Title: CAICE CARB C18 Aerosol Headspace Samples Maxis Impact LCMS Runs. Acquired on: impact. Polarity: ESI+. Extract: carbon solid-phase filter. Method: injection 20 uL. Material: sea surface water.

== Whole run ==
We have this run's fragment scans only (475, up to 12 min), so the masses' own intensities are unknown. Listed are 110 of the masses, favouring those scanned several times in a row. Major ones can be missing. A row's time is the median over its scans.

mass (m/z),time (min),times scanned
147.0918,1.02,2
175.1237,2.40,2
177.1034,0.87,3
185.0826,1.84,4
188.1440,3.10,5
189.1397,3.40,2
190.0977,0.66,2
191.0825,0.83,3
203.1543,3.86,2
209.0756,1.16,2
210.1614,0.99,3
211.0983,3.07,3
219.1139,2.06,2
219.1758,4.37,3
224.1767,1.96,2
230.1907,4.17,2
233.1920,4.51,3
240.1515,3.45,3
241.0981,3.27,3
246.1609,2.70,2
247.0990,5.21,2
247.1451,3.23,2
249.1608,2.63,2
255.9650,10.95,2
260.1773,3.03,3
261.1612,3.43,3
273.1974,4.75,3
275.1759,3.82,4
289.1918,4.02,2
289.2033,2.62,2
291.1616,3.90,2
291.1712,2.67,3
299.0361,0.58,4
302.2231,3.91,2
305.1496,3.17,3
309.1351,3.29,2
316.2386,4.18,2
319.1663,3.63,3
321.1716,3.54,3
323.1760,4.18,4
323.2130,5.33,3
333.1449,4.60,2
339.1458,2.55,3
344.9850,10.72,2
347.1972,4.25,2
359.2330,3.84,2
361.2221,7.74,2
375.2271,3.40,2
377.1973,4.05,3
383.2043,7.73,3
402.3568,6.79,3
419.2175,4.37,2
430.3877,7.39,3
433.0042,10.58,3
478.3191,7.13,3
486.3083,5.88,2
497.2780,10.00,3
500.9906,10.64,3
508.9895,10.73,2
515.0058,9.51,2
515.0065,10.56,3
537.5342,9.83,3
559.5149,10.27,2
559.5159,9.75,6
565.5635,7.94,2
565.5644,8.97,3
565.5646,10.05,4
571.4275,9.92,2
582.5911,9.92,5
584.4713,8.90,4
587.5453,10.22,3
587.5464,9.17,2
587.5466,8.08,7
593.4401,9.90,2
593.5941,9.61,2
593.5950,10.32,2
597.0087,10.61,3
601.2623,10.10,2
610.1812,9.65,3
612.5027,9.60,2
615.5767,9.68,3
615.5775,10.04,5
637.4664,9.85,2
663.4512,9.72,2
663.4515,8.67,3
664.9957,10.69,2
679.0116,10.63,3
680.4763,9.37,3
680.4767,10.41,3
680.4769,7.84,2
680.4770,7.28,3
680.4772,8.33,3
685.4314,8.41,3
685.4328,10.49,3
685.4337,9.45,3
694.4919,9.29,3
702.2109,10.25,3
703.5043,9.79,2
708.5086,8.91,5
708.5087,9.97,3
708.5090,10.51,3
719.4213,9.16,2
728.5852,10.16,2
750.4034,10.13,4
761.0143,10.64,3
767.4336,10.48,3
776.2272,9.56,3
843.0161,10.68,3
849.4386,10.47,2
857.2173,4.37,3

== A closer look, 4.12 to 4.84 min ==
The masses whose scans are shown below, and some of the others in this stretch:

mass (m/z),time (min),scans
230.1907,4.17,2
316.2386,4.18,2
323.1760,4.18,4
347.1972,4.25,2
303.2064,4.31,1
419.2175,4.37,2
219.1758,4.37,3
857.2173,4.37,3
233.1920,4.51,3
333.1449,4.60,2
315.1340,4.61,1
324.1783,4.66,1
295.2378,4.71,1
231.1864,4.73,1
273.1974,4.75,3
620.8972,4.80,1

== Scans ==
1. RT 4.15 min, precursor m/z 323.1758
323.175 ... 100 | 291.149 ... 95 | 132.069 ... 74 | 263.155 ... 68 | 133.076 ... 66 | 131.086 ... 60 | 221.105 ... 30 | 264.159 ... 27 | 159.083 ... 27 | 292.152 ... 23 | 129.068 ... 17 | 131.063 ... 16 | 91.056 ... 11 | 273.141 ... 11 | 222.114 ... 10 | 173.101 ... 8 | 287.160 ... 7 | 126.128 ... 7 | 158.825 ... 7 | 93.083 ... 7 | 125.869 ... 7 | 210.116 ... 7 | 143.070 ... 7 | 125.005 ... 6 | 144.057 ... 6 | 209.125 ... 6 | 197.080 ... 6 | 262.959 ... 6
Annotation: Tentative composition C20H23N2O2+. Estimated probability 0.69.
Peak assignments: 91.056 C7H7+; 126.128 C8H16N+; 129.068 C10H9+; 131.086 C10H11+; 133.076 C8H9N2+; 263.155 C18H19N2+ (C2H4O2 lost); 273.141 C19H17N2+; 291.149 C19H19N2O+ (CH4O lost); 323.175 C20H23N2O2+ (precursor)

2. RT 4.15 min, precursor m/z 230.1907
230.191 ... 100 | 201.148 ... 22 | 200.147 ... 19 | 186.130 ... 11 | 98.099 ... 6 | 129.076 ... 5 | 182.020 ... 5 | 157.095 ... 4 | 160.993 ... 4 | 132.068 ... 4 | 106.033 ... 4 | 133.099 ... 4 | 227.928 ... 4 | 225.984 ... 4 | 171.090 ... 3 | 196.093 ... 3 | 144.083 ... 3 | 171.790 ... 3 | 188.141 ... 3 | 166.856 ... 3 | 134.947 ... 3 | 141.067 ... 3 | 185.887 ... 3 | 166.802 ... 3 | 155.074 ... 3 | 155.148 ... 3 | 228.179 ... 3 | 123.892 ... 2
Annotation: Tentative composition C16H24N+. A better scan would help confirm this.

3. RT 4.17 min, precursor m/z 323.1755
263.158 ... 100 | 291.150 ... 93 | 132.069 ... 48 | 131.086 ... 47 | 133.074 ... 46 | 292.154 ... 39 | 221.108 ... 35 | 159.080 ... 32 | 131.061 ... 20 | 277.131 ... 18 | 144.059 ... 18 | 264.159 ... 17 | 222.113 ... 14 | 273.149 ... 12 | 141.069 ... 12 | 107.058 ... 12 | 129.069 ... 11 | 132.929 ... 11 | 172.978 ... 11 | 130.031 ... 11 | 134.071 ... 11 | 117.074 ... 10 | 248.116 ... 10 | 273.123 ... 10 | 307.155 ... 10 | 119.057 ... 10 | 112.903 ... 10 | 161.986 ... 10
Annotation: Neutral losses: CH4O to 291.150, C2H4O2 to 263.158. Formula: undetermined. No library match.

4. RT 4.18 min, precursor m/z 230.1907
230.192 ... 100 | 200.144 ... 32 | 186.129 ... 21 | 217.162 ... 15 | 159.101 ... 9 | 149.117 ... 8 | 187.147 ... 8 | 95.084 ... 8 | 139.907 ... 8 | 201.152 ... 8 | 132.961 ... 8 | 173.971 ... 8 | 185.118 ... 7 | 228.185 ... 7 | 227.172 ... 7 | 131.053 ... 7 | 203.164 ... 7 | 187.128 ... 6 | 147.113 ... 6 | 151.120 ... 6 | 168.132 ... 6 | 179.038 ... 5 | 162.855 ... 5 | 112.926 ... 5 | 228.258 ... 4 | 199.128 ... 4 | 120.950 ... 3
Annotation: Tentative composition C16H24N+.

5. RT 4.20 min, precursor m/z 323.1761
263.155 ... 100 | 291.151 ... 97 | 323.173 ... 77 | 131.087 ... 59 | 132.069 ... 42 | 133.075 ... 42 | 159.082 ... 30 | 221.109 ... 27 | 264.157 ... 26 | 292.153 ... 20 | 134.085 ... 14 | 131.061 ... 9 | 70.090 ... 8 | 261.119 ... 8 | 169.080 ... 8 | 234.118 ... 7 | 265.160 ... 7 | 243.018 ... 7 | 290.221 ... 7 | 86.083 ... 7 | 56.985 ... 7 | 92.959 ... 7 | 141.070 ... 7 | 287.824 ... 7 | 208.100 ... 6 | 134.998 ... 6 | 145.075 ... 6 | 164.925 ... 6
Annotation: Tentative composition C20H23N2O2+. Estimated probability 0.69.
Peak assignments: 131.061 C8H7N2+; 131.087 C10H11+; 133.075 C8H9N2+; 141.070 C11H9+; 145.075 C9H9N2+; 159.082 C11H11O+; 221.109 C15H13N2+; 263.155 C18H19N2+ (C2H4O2 lost); 291.151 C19H19N2O+ (CH4O lost); 323.173 C20H23N2O2+ (precursor)

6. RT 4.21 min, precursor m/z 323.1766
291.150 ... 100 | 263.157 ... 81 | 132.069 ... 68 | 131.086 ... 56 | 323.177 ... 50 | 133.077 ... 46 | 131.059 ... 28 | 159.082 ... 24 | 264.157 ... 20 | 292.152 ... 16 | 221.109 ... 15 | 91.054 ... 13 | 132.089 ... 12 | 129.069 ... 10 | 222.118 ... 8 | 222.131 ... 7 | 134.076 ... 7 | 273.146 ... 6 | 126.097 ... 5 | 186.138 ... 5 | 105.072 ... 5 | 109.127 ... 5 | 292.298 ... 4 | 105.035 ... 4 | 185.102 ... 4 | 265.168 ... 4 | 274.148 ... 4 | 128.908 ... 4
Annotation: Tentative composition C20H23N2O2+. Estimated probability 0.69.
Peak assignments: 91.054 C7H7+; 129.069 C10H9+; 131.059 C8H7N2+; 131.086 C10H11+; 133.077 C8H9N2+; 159.082 C11H11O+; 221.109 C15H13N2+; 263.157 C18H19N2+ (C2H4O2 lost); 265.168 C18H21N2+ (C2H2O2 lost); 291.150 C19H19N2O+ (CH4O lost); 323.177 C20H23N2O2+ (precursor)

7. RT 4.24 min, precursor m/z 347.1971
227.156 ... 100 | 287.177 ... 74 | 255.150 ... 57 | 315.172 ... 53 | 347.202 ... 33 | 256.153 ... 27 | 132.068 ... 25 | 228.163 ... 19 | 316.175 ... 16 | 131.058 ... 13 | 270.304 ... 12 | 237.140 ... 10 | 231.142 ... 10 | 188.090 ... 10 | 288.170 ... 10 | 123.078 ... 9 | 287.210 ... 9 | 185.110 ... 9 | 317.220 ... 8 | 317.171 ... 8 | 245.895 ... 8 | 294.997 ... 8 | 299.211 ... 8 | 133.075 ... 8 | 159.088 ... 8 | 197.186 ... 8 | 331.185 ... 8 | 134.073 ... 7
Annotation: Neutral losses: CH4O to 315.172, C2H4O2 to 287.177. Formula: undetermined. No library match.

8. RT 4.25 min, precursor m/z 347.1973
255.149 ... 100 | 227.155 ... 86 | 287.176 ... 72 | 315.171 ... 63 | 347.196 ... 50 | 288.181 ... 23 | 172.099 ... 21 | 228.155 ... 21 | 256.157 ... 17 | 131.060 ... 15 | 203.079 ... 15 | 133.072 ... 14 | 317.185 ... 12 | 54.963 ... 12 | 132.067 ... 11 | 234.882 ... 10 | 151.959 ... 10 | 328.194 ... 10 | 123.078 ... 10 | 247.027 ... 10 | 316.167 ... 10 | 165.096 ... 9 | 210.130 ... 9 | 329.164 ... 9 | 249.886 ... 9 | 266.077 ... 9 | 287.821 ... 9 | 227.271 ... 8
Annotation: Neutral losses: CH4O to 315.171, C2H4O2 to 287.176. Formula: undetermined. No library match.

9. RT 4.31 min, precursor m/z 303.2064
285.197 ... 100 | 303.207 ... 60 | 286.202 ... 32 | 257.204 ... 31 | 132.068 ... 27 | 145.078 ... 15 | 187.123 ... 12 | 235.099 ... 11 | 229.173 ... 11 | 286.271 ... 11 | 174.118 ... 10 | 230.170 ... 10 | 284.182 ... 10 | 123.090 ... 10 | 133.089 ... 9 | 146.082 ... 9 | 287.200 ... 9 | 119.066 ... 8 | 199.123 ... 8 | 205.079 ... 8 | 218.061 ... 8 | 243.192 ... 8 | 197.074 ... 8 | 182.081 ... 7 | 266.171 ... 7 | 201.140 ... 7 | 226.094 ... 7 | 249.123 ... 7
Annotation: Ion C18H27N2O2+, likely [M+H]+ of C18H26N2O2; structure open. A better scan would help confirm this. Estimated probability 0.93.
Peak assignments: 187.123 C12H15N2+; 199.123 C13H15N2+; 201.140 C13H17N2+; 229.173 C15H21N2+ (C3H6O2 lost); 257.204 C17H25N2+ (CH2O2 lost); 285.197 C18H25N2O+ (H2O lost); 303.207 C18H27N2O2+ (precursor)
Possible structures for C18H26N2O2 [M+H]+ (probability): O=C(O)CCCCCCCCCCc1nc2ccccc2[nH]1 (in silico) (0.19); something else (0.81)

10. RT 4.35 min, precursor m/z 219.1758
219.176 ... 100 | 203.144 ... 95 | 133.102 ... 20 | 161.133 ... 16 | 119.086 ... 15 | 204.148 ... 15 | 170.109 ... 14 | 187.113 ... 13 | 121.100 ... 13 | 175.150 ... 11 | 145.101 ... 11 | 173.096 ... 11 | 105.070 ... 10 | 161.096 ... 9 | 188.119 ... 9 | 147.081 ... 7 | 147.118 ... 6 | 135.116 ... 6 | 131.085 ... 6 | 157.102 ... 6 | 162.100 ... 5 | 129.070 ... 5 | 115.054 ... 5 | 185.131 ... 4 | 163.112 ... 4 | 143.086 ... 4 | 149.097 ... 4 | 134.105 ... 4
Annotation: Ion formula C15H23O+; adduct and structure open. Estimated probability 1.00.
Peak assignments: 105.070 C8H9+; 115.054 C9H7+; 119.086 C9H11+; 121.100 C9H13+ (C6H10O lost); 131.085 C10H11+ (C5H12O lost); 133.102 C10H13+ (C5H10O lost); 135.116 C10H15+ (C5H8O lost); 145.101 C11H13+ (C4H10O lost); 147.081 C10H11O+ (C5H12 lost); 147.118 C11H15+ (C4H8O lost); 157.102 C12H13+; 161.096 C11H13O+ (C4H10 lost); 161.133 C12H17+ (C3H6O lost); 163.112 C11H15O+ (C4H8 lost); 175.150 C13H19+ (C2H4O lost); 185.131 C14H17+; 203.144 C14H19O+ (CH4 lost); 219.176 C15H23O+ (precursor)

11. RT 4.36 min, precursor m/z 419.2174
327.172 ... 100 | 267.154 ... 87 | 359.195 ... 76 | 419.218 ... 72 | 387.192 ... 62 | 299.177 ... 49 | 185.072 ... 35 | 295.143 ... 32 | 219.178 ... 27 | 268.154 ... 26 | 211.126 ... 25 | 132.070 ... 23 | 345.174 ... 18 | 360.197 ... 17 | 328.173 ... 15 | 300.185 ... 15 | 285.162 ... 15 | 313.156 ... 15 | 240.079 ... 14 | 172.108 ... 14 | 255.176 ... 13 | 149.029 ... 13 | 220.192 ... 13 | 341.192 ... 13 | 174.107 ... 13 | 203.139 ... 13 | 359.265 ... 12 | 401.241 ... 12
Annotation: Neutral losses: CH4O to 387.192, C2H4O2 to 359.195. Ranked ion formulas (unconfirmed): C22H31N2O6+, score 0.12. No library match.

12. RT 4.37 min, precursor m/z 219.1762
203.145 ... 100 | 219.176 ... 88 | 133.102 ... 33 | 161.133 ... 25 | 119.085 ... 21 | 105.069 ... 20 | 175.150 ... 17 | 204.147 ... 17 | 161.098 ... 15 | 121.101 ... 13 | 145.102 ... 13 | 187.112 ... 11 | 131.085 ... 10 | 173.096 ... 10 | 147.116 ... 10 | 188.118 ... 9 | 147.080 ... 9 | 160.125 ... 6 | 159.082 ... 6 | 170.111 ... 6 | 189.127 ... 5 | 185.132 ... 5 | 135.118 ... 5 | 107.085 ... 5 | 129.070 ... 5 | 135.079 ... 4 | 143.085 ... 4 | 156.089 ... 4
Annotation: Ion formula C15H23O+; adduct and structure open. Estimated probability 1.00.
Peak assignments: 105.069 C8H9+; 107.085 C8H11+; 119.085 C9H11+; 121.101 C9H13+ (C6H10O lost); 131.085 C10H11+ (C5H12O lost); 133.102 C10H13+ (C5H10O lost); 135.079 C9H11O+ (C6H12 lost); 135.118 C10H15+ (C5H8O lost); 145.102 C11H13+ (C4H10O lost); 147.080 C10H11O+ (C5H12 lost); 147.116 C11H15+ (C4H8O lost); 161.098 C11H13O+ (C4H10 lost); 161.133 C12H17+ (C3H6O lost); 175.150 C13H19+ (C2H4O lost); 185.132 C14H17+; 189.127 C13H17O+ (C2H6 lost); 203.145 C14H19O+ (CH4 lost); 219.176 C15H23O+ (precursor)

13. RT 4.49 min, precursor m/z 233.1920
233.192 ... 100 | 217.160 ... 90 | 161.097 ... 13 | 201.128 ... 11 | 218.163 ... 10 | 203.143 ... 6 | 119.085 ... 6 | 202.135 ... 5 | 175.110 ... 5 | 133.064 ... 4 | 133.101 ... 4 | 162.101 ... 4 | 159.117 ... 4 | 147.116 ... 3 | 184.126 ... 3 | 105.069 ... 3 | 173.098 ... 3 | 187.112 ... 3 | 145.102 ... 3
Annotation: Ion C16H25O+, likely [M+H]+ of C16H24O; structure open. Estimated probability 0.79.
Peak assignments: 119.085 C9H11+; 133.064 C9H9O+; 133.101 C10H13+; 159.117 C12H15+ (C4H10O lost); 161.097 C11H13O+ (C5H12 lost); 175.110 C12H15O+ (C4H10 lost); 203.143 C14H19O+ (C2H6 lost); 217.160 C15H21O+ (CH4 lost); 233.192 C16H25O+ (precursor)
Possible structures for C16H24O [M+H]+ (probability): 1-(3,5-ditert-butylphenyl)ethanone, CC(=O)c1cc(C(C)(C)C)cc(C(C)(C)C)c1 (0.10); something else (0.90)

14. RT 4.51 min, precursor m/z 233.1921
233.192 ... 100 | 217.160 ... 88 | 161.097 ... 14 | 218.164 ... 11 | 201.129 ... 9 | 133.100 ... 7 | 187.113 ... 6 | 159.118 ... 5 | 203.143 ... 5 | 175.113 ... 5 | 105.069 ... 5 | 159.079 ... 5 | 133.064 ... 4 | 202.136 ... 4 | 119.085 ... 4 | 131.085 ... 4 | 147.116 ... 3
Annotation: Ion C16H25O+, likely [M+H]+ of C16H24O; structure open. Estimated probability 0.79.
Peak assignments: 105.069 C8H9+; 119.085 C9H11+; 131.085 C10H11+; 133.064 C9H9O+; 133.100 C10H13+; 159.118 C12H15+ (C4H10O lost); 161.097 C11H13O+ (C5H12 lost); 175.113 C12H15O+ (C4H10 lost); 203.143 C14H19O+ (C2H6 lost); 217.160 C15H21O+ (CH4 lost); 233.192 C16H25O+ (precursor)
Possible structures for C16H24O [M+H]+ (probability): 1-(3,5-ditert-butylphenyl)ethanone, CC(=O)c1cc(C(C)(C)C)cc(C(C)(C)C)c1 (0.10); something else (0.90)

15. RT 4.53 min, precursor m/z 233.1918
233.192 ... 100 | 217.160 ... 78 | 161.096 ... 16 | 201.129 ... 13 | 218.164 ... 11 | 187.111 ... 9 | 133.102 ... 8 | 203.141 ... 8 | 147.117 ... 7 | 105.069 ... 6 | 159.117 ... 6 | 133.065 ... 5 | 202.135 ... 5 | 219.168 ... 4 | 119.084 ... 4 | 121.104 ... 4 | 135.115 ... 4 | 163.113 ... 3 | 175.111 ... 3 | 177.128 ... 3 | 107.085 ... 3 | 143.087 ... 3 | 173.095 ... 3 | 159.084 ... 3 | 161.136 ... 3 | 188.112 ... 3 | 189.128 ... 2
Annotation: Ion C16H25O+, likely [M+H]+ of C16H24O; structure open. Estimated probability 0.78.
Peak assignments: 105.069 C8H9+; 119.084 C9H11+; 133.065 C9H9O+; 133.102 C10H13+; 135.115 C10H15+ (C6H10O lost); 147.117 C11H15+ (C5H10O lost); 159.117 C12H15+ (C4H10O lost); 161.096 C11H13O+ (C5H12 lost); 163.113 C11H15O+ (C5H10 lost); 175.111 C12H15O+ (C4H10 lost); 203.141 C14H19O+ (C2H6 lost); 217.160 C15H21O+ (CH4 lost); 233.192 C16H25O+ (precursor)
Possible structures for C16H24O [M+H]+ (probability): 1-(3,5-ditert-butylphenyl)ethanone, CC(=O)c1cc(C(C)(C)C)cc(C(C)(C)C)c1 (0.10); something else (0.90)

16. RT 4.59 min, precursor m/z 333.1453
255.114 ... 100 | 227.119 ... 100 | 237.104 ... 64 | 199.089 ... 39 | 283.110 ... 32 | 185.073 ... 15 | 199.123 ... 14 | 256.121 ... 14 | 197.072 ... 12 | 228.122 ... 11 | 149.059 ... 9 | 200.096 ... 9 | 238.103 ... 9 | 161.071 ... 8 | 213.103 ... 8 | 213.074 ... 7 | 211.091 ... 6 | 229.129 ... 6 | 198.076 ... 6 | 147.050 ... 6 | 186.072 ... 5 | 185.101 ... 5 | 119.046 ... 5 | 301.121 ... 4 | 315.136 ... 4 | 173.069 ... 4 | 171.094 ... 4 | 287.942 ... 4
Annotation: Tentative composition C17H21N2O5+. This spectrum alone may not be enough to confirm it. Estimated probability 0.68.
Peak assignments: 119.046 C3H7N2O3+; 149.059 C9H9O2+; 161.071 C9H9N2O+; 171.094 C11H11N2+; 173.069 C10H9N2O+; 185.073 C11H9N2O+; 197.072 C12H9N2O+; 198.076 C9H12NO4+; 199.089 C12H11N2O+; 199.123 C13H15N2+; 213.074 C10H13O5+; 213.103 C13H13N2O+; 227.119 C14H15N2O+; 237.104 C15H13N2O+; 255.114 C15H15N2O2+ (C2H6O3 lost); 283.110 C16H15N2O3+; 301.121 C16H17N2O4+ (CH4O lost); 315.136 C17H19N2O4+ (H2O lost)

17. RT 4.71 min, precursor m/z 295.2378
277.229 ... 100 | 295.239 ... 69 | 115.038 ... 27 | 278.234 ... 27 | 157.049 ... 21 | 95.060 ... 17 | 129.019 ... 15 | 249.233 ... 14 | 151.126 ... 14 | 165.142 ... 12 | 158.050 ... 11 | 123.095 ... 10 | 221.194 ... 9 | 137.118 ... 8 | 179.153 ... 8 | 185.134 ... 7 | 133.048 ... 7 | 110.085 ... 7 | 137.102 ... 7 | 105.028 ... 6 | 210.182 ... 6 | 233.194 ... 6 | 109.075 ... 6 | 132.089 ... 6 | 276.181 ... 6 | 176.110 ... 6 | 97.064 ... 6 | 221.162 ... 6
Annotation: Tentative composition C17H31N2O2+.

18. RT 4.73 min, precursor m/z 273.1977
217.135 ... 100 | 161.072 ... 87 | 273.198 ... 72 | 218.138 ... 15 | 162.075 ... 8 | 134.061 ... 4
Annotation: Neutral losses: C4H8 to 217.135. Ranked ion formulas (unconfirmed): C17H25N2O+, score 0.20. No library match.

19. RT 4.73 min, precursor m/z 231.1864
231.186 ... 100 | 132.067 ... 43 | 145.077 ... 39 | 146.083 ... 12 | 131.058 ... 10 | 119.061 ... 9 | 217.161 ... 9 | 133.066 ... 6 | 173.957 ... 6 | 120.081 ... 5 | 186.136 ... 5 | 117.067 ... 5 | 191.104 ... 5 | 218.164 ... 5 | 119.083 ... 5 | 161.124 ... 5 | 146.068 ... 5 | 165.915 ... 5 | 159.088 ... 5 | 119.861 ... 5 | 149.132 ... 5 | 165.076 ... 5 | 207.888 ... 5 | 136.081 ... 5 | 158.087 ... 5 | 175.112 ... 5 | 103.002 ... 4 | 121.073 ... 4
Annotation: Ion formula C15H23N2+; adduct and structure open. A better scan would help confirm this.

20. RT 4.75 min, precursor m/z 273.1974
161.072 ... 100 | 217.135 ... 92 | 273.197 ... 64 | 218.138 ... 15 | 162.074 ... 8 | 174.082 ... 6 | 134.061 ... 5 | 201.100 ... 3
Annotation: Neutral losses: C4H8 to 217.135. Ranked ion formulas (unconfirmed): C17H25N2O+, score 0.15. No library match.

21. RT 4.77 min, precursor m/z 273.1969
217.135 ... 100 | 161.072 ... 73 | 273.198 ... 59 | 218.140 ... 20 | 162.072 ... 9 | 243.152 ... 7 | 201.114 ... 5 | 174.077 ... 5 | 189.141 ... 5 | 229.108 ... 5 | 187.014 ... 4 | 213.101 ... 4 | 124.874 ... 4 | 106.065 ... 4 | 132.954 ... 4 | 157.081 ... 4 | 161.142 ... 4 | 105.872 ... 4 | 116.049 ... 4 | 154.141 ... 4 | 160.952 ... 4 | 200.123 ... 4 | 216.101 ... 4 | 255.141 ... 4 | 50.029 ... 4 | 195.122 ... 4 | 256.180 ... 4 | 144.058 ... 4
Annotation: Neutral losses: C4H8 to 217.135. Ranked ion formulas (unconfirmed): C17H25N2O+, score 0.17. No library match.

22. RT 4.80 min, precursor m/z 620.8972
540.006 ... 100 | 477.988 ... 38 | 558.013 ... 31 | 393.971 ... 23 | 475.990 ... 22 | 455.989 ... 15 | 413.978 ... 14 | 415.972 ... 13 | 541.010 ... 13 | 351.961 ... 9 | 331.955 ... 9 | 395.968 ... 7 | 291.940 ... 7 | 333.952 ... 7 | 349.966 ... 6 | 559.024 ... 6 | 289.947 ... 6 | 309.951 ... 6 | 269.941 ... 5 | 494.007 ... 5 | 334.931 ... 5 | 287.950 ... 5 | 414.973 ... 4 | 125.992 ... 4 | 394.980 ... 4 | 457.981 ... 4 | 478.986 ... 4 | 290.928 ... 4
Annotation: Likely inorganic or metal-containing ion. Estimated probability 0.80.

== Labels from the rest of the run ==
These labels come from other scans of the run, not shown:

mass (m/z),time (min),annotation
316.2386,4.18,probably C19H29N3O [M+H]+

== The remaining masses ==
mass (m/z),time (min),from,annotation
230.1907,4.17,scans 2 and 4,tentatively C16H24N+
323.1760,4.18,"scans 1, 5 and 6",tentatively C20H23N2O2+
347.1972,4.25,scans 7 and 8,unknown
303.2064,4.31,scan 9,probably C18H26N2O2 [M+H]+
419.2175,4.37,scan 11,unknown
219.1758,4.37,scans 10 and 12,C15H23O+
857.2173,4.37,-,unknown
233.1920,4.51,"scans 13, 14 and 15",probably C16H24O [M+H]+
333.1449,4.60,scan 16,tentatively C17H21N2O5+
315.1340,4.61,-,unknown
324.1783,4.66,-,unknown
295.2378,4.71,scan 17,tentatively C17H31N2O2+
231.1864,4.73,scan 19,probably C15H23N2+
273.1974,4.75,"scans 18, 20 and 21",unknown
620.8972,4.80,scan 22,probably an inorganic or metal-containing ion